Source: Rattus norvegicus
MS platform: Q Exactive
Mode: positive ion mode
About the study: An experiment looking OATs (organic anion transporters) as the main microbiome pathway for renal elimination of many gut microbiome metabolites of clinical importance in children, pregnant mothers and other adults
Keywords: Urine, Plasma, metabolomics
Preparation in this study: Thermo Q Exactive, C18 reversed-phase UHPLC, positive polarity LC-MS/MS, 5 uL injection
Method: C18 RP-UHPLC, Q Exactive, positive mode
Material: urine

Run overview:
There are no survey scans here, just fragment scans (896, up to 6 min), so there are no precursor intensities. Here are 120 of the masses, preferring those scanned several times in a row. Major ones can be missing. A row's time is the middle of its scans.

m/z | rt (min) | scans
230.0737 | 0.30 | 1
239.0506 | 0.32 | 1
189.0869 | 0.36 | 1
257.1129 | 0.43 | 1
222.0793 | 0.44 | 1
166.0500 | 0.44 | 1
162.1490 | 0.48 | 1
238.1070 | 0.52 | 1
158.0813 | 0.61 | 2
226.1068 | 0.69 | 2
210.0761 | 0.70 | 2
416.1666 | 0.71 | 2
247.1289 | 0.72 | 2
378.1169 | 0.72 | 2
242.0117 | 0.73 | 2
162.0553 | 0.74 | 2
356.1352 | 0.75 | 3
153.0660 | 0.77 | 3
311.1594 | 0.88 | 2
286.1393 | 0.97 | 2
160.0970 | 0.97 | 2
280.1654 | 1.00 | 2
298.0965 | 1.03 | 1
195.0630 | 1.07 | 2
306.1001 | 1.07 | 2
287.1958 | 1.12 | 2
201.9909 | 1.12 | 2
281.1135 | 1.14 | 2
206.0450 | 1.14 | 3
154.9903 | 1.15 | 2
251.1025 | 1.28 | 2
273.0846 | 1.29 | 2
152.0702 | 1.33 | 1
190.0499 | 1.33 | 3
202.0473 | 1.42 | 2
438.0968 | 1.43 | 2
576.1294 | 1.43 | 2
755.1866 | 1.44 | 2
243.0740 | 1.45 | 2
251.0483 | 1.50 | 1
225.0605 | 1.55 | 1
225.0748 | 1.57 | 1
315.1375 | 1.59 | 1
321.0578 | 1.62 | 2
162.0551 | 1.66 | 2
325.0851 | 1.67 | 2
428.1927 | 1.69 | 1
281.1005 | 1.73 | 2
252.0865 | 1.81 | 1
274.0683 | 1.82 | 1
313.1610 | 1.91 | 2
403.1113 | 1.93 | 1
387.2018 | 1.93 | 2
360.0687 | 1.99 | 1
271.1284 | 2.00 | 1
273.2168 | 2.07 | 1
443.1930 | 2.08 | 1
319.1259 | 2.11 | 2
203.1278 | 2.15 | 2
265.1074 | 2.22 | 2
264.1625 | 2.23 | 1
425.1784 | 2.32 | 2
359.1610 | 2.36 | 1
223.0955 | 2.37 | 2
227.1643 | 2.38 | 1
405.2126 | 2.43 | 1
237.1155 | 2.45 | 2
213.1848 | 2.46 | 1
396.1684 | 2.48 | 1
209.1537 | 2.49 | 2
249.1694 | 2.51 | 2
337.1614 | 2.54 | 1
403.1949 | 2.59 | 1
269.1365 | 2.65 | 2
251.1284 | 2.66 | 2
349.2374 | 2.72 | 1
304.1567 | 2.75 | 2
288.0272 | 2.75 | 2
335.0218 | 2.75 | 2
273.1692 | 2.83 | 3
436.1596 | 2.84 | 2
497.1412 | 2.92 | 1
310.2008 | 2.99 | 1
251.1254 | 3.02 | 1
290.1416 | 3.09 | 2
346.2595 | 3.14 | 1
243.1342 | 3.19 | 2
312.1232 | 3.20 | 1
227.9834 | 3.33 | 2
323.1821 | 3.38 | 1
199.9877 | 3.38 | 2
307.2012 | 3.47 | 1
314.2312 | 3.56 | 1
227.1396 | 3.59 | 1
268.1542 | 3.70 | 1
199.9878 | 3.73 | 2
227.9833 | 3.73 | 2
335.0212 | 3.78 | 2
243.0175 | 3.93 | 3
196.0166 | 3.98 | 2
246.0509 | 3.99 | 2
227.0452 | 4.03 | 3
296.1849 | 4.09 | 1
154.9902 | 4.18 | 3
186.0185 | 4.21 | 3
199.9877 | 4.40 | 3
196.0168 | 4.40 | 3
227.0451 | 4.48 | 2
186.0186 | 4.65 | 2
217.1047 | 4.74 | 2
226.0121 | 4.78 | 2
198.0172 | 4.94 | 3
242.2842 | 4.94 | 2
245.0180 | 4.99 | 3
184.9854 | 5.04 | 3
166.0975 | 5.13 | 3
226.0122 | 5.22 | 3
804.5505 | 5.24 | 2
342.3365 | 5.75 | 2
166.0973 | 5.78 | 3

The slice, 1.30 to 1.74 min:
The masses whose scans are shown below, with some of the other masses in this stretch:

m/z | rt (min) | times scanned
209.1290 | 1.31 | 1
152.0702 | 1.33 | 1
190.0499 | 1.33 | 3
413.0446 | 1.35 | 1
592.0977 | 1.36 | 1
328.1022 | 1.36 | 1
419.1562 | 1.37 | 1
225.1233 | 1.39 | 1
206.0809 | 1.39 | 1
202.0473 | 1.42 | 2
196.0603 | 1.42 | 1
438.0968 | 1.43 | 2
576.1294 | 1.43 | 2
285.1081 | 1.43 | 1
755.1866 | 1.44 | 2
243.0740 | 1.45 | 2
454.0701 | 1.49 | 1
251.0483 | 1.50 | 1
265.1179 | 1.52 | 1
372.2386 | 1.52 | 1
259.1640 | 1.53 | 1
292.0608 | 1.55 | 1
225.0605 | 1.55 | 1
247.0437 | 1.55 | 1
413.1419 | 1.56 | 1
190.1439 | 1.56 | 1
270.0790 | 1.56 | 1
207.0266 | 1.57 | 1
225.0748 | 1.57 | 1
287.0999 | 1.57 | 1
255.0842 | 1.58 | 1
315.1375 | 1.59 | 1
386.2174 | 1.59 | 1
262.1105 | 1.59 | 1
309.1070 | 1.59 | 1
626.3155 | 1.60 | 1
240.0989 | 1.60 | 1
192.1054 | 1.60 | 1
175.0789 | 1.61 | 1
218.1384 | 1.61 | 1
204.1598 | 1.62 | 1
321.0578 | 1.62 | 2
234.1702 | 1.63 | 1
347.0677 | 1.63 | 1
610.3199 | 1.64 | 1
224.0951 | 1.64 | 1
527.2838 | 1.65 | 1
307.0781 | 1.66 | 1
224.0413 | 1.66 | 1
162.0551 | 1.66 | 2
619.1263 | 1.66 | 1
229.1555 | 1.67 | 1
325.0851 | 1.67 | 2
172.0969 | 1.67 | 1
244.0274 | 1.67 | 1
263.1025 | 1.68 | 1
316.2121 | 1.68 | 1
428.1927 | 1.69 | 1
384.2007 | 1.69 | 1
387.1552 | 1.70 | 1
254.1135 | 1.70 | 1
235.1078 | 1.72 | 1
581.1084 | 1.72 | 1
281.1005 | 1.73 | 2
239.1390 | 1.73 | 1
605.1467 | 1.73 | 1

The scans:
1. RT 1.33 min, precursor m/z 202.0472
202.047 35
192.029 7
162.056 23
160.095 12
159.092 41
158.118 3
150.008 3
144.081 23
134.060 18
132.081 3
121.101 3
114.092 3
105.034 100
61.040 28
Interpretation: [M+Na]+ of C9H9NO3, probably Hippuric acid, O=C(O)CNC(=O)c1ccccc1. This ion alone may not settle the call.
Peak assignments:
202.047: C9H9NNaO3+ precursor
162.056: C9H8NO2+ (loss of HNaO)
134.060: C8H8NO+ (loss of CHNaO2)
105.034: C7H5O+ benzoyl

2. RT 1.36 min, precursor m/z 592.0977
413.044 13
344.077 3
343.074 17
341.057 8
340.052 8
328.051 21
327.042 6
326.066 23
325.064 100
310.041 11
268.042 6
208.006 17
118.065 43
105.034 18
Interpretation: Candidate ion formulas, none certain: C22H26NO16S+, score 0.87. Under C22H26NO16S+: assigned product ions: 340.052 C10H14NO12+, 328.051 C9H14NO12+, 310.041 C9H12NO11+, 268.042 C15H10NO2S+, 208.006 C9H6NO3S+, 118.065 C8H8N+, 105.034 C7H5O+.

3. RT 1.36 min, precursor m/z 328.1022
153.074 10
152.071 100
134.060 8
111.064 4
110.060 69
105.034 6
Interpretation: Tentatively CC(=O)Nc1ccccc1OC1OC(C(=O)O)C(O)C(O)C1O or a related isomer (C14H17NO8, [M+H]+).
Peak assignments:
152.071: C8H10NO2+
134.060: C8H8NO+
110.060: C6H8NO+
105.034: C7H5O+

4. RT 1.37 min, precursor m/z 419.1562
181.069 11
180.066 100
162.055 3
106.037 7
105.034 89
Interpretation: Candidate ion formulas, none certain: C22H22F3N2O3+, score 0.62; C19H23N4O7+, score 0.38. If right, neutral C22H21F3N2O3, [M+H]+. Under C22H22F3N2O3+: fragment formulas: 180.066 C9H10NO3+, 105.034 C7H5O+.

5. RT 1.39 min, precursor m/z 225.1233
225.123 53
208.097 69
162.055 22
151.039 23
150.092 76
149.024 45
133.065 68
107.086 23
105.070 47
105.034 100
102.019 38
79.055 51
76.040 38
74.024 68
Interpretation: C11H17N2O3+; most likely C11H16N2O3 as [M+H]+. No structure assigned.
Peak assignments:
225.123: C11H17N2O3+ precursor
208.097: C11H14NO3+ (loss of NH3)
162.055: C9H8NO2+
151.039: C8H7O3+ (loss of C3H10N2)
150.092: C9H12NO+ (loss of C2H5NO2)
133.065: C9H9O+ (loss of C2H8N2O2)
107.086: C8H11+
105.070: C8H9+
105.034: C7H5O+
102.019: C3H4NO3+
79.055: C6H7+
76.040: C2H6NO2+
74.024: C2H4NO2+

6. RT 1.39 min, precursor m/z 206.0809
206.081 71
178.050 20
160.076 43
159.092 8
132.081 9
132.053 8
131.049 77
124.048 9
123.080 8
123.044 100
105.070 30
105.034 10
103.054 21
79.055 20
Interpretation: C11H12NO3+; most likely C11H11NO3 as [M+H]+. No structure assigned.
Peak assignments:
206.081: C11H12NO3+ precursor
178.050: C9H8NO3+ (loss of C2H4)
160.076: C10H10NO+ (loss of CH2O2)
132.081: C9H10N+ (loss of C2H2O3)
131.049: C9H7O+ (loss of C2H5NO2)
123.080: C8H11O+ (loss of C3HNO2)
123.044: C7H7O2+ (loss of C4H5NO)
105.070: C8H9+
105.034: C7H5O+
103.054: C8H7+
79.055: C6H7+

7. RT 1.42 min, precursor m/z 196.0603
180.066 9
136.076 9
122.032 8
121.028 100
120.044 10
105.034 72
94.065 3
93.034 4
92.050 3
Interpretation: C9H10NO4+; most likely C9H9NO4 as [M+H]+. No structure assigned.
Peak assignments:
121.028: C7H5O2+ (loss of C2H5NO2)
120.044: C7H6NO+ (loss of C2H4O3)
105.034: C7H5O+ (loss of C2H5NO3)
93.034: C6H5O+
Ranked candidates for C9H9NO4 [M+H]+:
m-Hydroxyhippuric acid, O=C(O)CNC(=O)c1cccc(O)c1: 0.06
Salicyluric acid, O=C(O)CNC(=O)c1ccccc1O: 0.05
other: 0.89

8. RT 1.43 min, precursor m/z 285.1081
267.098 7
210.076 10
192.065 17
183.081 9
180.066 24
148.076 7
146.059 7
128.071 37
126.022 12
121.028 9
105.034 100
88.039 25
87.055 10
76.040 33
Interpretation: The ion is C12H17N2O6+.
Peak assignments:
267.098: C12H15N2O5+ (loss of H2O)
210.076: C10H12NO4+ (loss of C2H5NO2)
192.065: C10H10NO3+ (loss of C2H7NO3)
180.066: C9H10NO3+
148.076: C9H10NO+
146.059: C9H8NO+
128.071: C6H10NO2+
121.028: C7H5O2+
105.034: C7H5O+
88.039: C3H6NO2+
87.055: C3H7N2O+
76.040: C2H6NO2+

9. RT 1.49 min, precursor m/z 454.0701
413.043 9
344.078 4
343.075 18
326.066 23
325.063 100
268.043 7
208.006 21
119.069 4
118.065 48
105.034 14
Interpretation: Small ions: 118.065 C8H8N+. Candidate ion formulas, none certain: C21H16N3O7S+, score 0.42.

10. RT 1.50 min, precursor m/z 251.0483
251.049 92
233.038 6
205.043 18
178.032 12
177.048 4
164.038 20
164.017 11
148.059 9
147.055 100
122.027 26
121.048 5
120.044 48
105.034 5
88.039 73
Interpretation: C11H11N2O3S+; most likely C11H10N2O3S as [M+H]+. No structure assigned.
Peak assignments:
251.049: C11H11N2O3S+ precursor
233.038: C11H9N2O2S+ (loss of H2O)
205.043: C10H9N2OS+ (loss of CH2O2)
178.032: C9H8NOS+ (loss of C2H3NO2)
177.048: C9H9N2S+ (loss of C2H2O3)
164.017: C8H6NOS+ (loss of C3H5NO2)
147.055: C8H7N2O+
120.044: C7H6NO+
105.034: C7H5O+
88.039: C3H6NO2+
Ranked candidates for C11H10N2O3S [M+H]+:
O=C(O)C1CSC2(N1)C(=O)Nc1ccccc12: 0.26
O=C(O)C1CSC2Nc3ccccc3C(=O)N21 (in silico): 0.09
other: 0.65

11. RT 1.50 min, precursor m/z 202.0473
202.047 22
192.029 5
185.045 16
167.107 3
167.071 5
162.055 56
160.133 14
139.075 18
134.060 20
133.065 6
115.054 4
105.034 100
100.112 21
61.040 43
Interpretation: [M+Na]+ of C9H9NO3, probably Hippuric acid, O=C(O)CNC(=O)c1ccccc1. Class: Benzene and substituted derivatives. This ion alone may not settle the call.
Peak assignments:
202.047: C9H9NNaO3+ precursor
185.045: C9H8NNaO2+•
162.055: C9H8NO2+ (loss of HNaO)
134.060: C8H8NO+ (loss of CHNaO2)
133.065: C9H9O+ (loss of NNaO2)
115.054: C9H7+ (loss of H2NNaO3)
105.034: C7H5O+ benzoyl

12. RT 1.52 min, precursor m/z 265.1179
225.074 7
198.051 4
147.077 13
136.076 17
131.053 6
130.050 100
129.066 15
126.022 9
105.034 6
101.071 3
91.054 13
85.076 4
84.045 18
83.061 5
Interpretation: [M+H]+ of Phenylacetylglutamine (C13H16N2O4); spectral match. NC(=O)CCC(NC(=O)Cc1ccccc1)C(=O)O No standard was run, so an isomer is possible.
Peak assignments:
147.077: C5H11N2O3+
136.076: C8H10NO+
130.050: C5H8NO3+
129.066: C5H9N2O2+
101.071: C4H9N2O+
91.054: C7H7+ benzyl/tropylium
84.045: C4H6NO+
83.061: C4H7N2+

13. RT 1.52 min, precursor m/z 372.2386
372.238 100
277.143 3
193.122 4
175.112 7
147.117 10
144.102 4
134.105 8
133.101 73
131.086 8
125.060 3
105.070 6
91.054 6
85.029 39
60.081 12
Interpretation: Fragments are those of a acylcarnitine. Mass fits CAR 12:2;O2, C19H33NO6, as [M+H]+.
Peak assignments:
372.238: C19H34NO6+ precursor
277.143: C16H21O4+
193.122: C12H17O2+
175.112: C12H15O+
147.117: C11H15+
144.102: C7H14NO2+
133.101: C10H13+
131.086: C10H11+
105.070: C8H9+
91.054: C7H7+
85.029: C4H5O2+
60.081: C3H10N+

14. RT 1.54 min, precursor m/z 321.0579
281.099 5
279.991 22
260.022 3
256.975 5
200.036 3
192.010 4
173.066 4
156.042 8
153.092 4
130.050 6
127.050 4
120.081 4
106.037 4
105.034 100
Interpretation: C13H14NaO8+; most likely C13H14O8 as [M+Na]+. No structure assigned. A better scan would help confirm this.
Peak assignments:
153.092: C9H13O2+
105.034: C7H5O+
Ranked candidates for C13H14O8 [M+Na]+:
Benzoyl glucuronide, O=C(OC1OC(C(=O)O)C(O)C(O)C1O)c1ccccc1: 0.30
other: 0.70

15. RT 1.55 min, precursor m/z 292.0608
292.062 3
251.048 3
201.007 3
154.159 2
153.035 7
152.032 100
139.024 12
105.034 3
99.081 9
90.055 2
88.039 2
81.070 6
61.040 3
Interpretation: Tentative composition C12H15NNaO4S+. This ion alone may not settle the call.
Peak assignments:
292.062: C12H15NNaO4S+ precursor
152.032: C5H7NNaO3+
99.081: C6H11O+
81.070: C6H9+

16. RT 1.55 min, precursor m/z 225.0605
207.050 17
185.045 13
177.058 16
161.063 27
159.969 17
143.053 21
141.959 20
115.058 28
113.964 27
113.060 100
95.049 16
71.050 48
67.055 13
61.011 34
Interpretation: C8H17O3S2+; most likely C8H16O3S2 as [M+H]+. No structure assigned.
Peak assignments:
207.050: C8H15O2S2+ (loss of H2O)
177.058: C7H13O3S+ (loss of CH4S)
161.063: C7H13O2S+ (loss of CH4OS)
143.053: C7H11OS+
115.058: C6H11S+
113.060: C6H9O2+
95.049: C6H7O+
71.050: C4H7O+
67.055: C5H7+
61.011: C2H5S+

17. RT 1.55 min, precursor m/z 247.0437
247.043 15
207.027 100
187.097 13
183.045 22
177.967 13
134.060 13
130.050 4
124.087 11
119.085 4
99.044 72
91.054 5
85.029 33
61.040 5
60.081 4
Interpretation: C8H16NaO3S2+; most likely C8H16O3S2 as [M+Na]+. No structure assigned. This ion alone may not settle the call.
Peak assignments:
247.043: C8H16NaO3S2+ precursor
183.045: C7H12NaO2S+ (loss of CH4OS)
99.044: C5H7O2+
91.054: C7H7+
85.029: C4H5O2+

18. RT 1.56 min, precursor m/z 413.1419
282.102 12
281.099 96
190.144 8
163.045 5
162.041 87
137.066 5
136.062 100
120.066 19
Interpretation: Level 2: N6-Threonylcarbamoyladenosine | C15H20N6O8 | [M+H]+ | CC(O)C(NC(=O)Nc1ncnc2c1ncn2C1OC(CO)C(O)C1O)C(=O)O.
Peak assignments:
281.099: C10H13N6O4+
162.041: C6H4N5O+
136.062: C5H6N5+ protonated adenine
120.066: C4H10NO3+

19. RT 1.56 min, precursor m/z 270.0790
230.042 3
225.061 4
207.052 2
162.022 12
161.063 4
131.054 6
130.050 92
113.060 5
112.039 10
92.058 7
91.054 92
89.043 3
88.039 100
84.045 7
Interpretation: C12H16NO4S+; most likely C12H15NO4S as [M+H]+. No structure assigned.
Peak assignments:
162.022: C5H8NO3S+
130.050: C5H8NO3+
113.060: C6H9O2+
112.039: C5H6NO2+
91.054: C7H7+
88.039: C3H6NO2+
84.045: C4H6NO+
Ranked candidates for C12H15NO4S [M+H]+:
2-acetamido-3-benzylsulfinylpropanoic acid, CC(=O)NC(C[S+]([O-])Cc1ccccc1)C(=O)O: 0.34
other: 0.66

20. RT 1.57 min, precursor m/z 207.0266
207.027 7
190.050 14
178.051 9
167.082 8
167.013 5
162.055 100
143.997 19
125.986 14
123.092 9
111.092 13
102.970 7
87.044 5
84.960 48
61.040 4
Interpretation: Unknown.

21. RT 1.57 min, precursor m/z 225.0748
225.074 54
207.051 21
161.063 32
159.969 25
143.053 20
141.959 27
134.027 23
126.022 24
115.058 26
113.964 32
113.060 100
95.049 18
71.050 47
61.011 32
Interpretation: Small ions: 113.060 C6H9O2+, 95.049 C6H7O+, 71.050 C4H7O+.

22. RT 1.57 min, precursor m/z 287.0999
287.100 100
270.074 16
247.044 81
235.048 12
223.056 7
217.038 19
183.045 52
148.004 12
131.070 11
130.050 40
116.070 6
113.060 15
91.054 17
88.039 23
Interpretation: Comes out with scan 12, and together they fit one molecule, C13H16N2O4, as [M+H]+ there and [M+Na]+ here. That would make the ion C13H16N2NaO4+.
Peak assignments:
287.100: C13H16N2NaO4+ precursor
270.074: C13H13NNaO4+ (loss of NH3)
131.070: C6H11O3+
130.050: C5H8NO3+
116.070: C5H10NO2+
113.060: C6H9O2+
91.054: C7H7+
88.039: C3H6NO2+

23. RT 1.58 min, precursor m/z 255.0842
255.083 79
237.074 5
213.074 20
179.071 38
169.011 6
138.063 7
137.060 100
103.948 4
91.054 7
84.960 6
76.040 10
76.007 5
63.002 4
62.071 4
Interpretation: Tentative composition C10H16NaO6+.
Peak assignments:
255.083: C10H16NaO6+ precursor
237.074: C10H14NaO5+ (loss of H2O)
213.074: C8H14NaO5+ (loss of C2H2O)
179.071: C10H11O3+
169.011: C5H6NaO5+ (loss of C5H10O)
137.060: C8H9O2+
91.054: C7H7+

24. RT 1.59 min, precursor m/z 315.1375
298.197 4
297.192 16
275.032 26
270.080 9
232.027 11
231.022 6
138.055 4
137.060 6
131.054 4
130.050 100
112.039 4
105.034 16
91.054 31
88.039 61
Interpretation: Tentative composition C14H23N2O4S+.
Peak assignments:
270.080: C12H16NO4S+ (loss of C2H7N)
137.060: C8H9O2+
130.050: C5H8NO3+
112.039: C5H6NO2+
105.034: C7H5O+
91.054: C7H7+
88.039: C3H6NO2+

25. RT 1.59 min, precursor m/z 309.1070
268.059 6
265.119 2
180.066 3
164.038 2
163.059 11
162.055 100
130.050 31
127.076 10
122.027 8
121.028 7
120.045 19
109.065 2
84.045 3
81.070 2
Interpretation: Small ions: 130.050 C5H8NO3+, 127.076 C7H11O2+.

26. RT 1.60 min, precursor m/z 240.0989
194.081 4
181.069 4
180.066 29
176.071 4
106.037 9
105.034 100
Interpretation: Tentative composition C10H14N3O4+.
Peak assignments:
180.066: C9H10NO3+ (loss of CH4N2O)
105.034: C7H5O+
Ranked candidates for C10H10N2O4 [M+NH4]+:
NC(=O)OC(=O)CNC(=O)c1ccccc1 (in silico): 0.13
other: 0.87

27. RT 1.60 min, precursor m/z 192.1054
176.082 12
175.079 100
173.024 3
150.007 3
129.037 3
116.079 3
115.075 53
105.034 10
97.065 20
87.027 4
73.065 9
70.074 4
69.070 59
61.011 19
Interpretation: The ion is C8H18NO2S+.
Peak assignments:
175.079: C8H15O2S+ (loss of NH3)
115.075: C6H11O2+ (loss of C2H7NS)
97.065: C6H9O+
73.065: C4H9O+
69.070: C5H9+
61.011: C2H5S+

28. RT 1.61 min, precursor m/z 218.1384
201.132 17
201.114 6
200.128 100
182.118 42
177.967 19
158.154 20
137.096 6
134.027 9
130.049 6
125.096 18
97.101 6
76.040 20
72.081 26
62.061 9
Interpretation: The ion is C10H20NO4+.
Peak assignments:
200.128: C10H18NO3+ (loss of H2O)
182.118: C10H16NO2+ (loss of 2 H2O)
137.096: C9H13O+
130.049: C5H8NO3+ (loss of C5H12O)
125.096: C8H13O+ (loss of C2H7NO3)
97.101: C7H13+
76.040: C2H6NO2+
72.081: C4H10N+
62.061: C2H8NO+

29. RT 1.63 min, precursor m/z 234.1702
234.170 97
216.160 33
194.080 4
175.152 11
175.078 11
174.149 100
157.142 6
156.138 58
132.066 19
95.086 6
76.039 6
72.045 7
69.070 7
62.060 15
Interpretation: C11H24NO4+; most likely C11H23NO4 as [M+H]+. No structure assigned.
Peak assignments:
234.170: C11H24NO4+ precursor
216.160: C11H22NO3+ (loss of H2O)
174.149: C9H20NO2+ (loss of C2H4O2)
156.138: C9H18NO+ (loss of C2H6O3)
132.066: C5H10NO3+
95.086: C7H11+
76.039: C2H6NO2+
72.045: C3H6NO+
69.070: C5H9+
62.060: C2H8NO+

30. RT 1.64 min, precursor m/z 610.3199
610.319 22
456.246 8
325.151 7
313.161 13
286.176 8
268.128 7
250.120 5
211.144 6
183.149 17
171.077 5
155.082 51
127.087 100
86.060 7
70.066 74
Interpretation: C27H44N7O9+; most likely C27H43N7O9 as [M+H]+. No structure assigned.
Peak assignments:
610.319: C27H44N7O9+ precursor
456.246: C20H34N5O7+
286.176: C13H24N3O4+
211.144: C11H19N2O2+
183.149: C10H19N2O+
171.077: C7H11N2O3+
155.082: C7H11N2O2+
127.087: C6H11N2O+
86.060: C4H8NO+
70.066: C4H8N+
Ranked candidates for C27H43N7O9 [M+H]+:
CC(C)CC(NC(=O)C1CCCN1C(=O)CNC(=O)C1CC(O)CN1C(=O)C1CCCN1C(=O)CN)C(=O)NCC(=O)O (in silico): 0.18
other: 0.82

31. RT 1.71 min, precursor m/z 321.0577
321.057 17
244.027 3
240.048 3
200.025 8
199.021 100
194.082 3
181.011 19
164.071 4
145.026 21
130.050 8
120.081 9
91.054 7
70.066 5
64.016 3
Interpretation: C13H14NaO8+; most likely C13H14O8 as [M+Na]+. No structure assigned.
Peak assignments:
321.057: C13H14NaO8+ precursor
199.021: C6H8NaO6+
181.011: C6H6NaO5+
145.026: C7H6NaO2+
91.054: C7H7+
Ranked candidates for C13H14O8 [M+Na]+:
Benzoyl glucuronide, O=C(OC1OC(C(=O)O)C(O)C(O)C1O)c1ccccc1: 0.37
other: 0.63

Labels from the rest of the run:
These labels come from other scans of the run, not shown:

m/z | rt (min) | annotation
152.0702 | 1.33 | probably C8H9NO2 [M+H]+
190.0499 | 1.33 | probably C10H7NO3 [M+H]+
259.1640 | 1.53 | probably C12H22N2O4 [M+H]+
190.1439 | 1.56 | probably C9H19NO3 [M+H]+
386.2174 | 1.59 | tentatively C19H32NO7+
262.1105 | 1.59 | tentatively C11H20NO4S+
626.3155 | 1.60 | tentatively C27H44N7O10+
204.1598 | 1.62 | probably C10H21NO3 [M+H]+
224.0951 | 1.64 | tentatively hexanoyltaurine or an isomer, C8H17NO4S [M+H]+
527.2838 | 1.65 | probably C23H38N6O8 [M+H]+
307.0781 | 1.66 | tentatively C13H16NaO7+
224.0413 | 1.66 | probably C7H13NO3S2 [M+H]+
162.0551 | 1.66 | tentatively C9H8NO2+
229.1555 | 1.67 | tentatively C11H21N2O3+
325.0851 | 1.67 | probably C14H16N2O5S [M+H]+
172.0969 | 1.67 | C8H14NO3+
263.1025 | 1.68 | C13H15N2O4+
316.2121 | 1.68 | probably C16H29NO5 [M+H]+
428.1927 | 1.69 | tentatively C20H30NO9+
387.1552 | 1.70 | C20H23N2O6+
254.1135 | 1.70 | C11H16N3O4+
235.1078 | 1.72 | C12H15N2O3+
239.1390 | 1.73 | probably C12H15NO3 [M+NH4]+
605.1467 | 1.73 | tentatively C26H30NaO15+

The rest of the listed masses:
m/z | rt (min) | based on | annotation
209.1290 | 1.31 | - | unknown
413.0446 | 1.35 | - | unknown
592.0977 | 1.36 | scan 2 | unknown
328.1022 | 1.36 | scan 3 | tentatively CC(=O)Nc1ccccc1OC1OC(C(=O)O)C(O)C(O)C1O or an isomer, C14H17NO8 [M+H]+
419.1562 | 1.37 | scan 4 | unknown
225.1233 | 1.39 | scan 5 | probably C11H16N2O3 [M+H]+
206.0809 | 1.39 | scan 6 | probably C11H11NO3 [M+H]+
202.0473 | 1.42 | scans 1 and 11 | likely Hippuric acid, C9H9NO3 [M+Na]+
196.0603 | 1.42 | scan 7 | probably C9H9NO4 [M+H]+
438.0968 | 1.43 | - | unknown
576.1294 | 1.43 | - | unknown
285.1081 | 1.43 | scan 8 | C12H17N2O6+
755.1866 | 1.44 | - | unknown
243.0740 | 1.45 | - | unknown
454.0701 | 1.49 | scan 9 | unknown
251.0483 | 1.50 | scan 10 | probably C11H10N2O3S [M+H]+
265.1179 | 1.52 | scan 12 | putatively Phenylacetylglutamine, C13H16N2O4 [M+H]+
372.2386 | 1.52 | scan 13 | CAR 12:2;O2, C19H33NO6 [M+H]+
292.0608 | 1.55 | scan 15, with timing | probably [M+Na]+ of the molecule that gives 270.0790 (C12H15NO4S)
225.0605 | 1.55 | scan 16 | probably C8H16O3S2 [M+H]+
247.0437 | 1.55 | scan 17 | probably C8H16O3S2 [M+Na]+
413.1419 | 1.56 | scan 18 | putatively N6-Threonylcarbamoyladenosine, C15H20N6O8 [M+H]+
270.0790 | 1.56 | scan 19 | probably C12H15NO4S [M+H]+
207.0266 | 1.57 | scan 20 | unknown
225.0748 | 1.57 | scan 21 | unknown
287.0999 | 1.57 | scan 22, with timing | probably [M+Na]+ of the molecule that gives 265.1179 (putatively Phenylacetylglutamine)
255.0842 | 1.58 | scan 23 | tentatively C10H16NaO6+
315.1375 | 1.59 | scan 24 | tentatively C14H23N2O4S+
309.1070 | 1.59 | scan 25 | unknown
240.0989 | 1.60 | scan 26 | tentatively C10H14N3O4+
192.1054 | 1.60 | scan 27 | C8H18NO2S+
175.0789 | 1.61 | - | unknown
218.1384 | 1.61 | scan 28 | C10H20NO4+
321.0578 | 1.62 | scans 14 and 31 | probably C13H14O8 [M+Na]+
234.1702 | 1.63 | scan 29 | probably C11H23NO4 [M+H]+
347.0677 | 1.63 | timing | probably [M+Na]+ of the molecule that gives 325.0851 (C14H16N2O5S)
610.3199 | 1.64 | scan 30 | probably C27H43N7O9 [M+H]+
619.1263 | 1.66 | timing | probably [2M+Na]+ of the molecule that gives 321.0578 (C13H14O8)
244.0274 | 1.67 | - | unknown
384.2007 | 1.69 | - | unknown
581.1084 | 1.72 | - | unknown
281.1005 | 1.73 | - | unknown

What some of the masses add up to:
- At 1.52 min, 2 masses probably come from one molecule, putatively Phenylacetylglutamine (C13H16N2O4): 265.1179 [M+H]+ and 287.0999 [M+Na]+.
- At 1.56 min, 2 masses probably come from one molecule, C12H15NO4S: 270.0790 [M+H]+ and 292.0608 [M+Na]+.
- At 1.62 min, 2 masses probably come from one molecule, C13H14O8: 321.0578 [M+Na]+ and 619.1263 [2M+Na]+.
- At 1.67 min, 2 masses probably come from one molecule, C14H16N2O5S: 325.0851 [M+H]+ and 347.0677 [M+Na]+.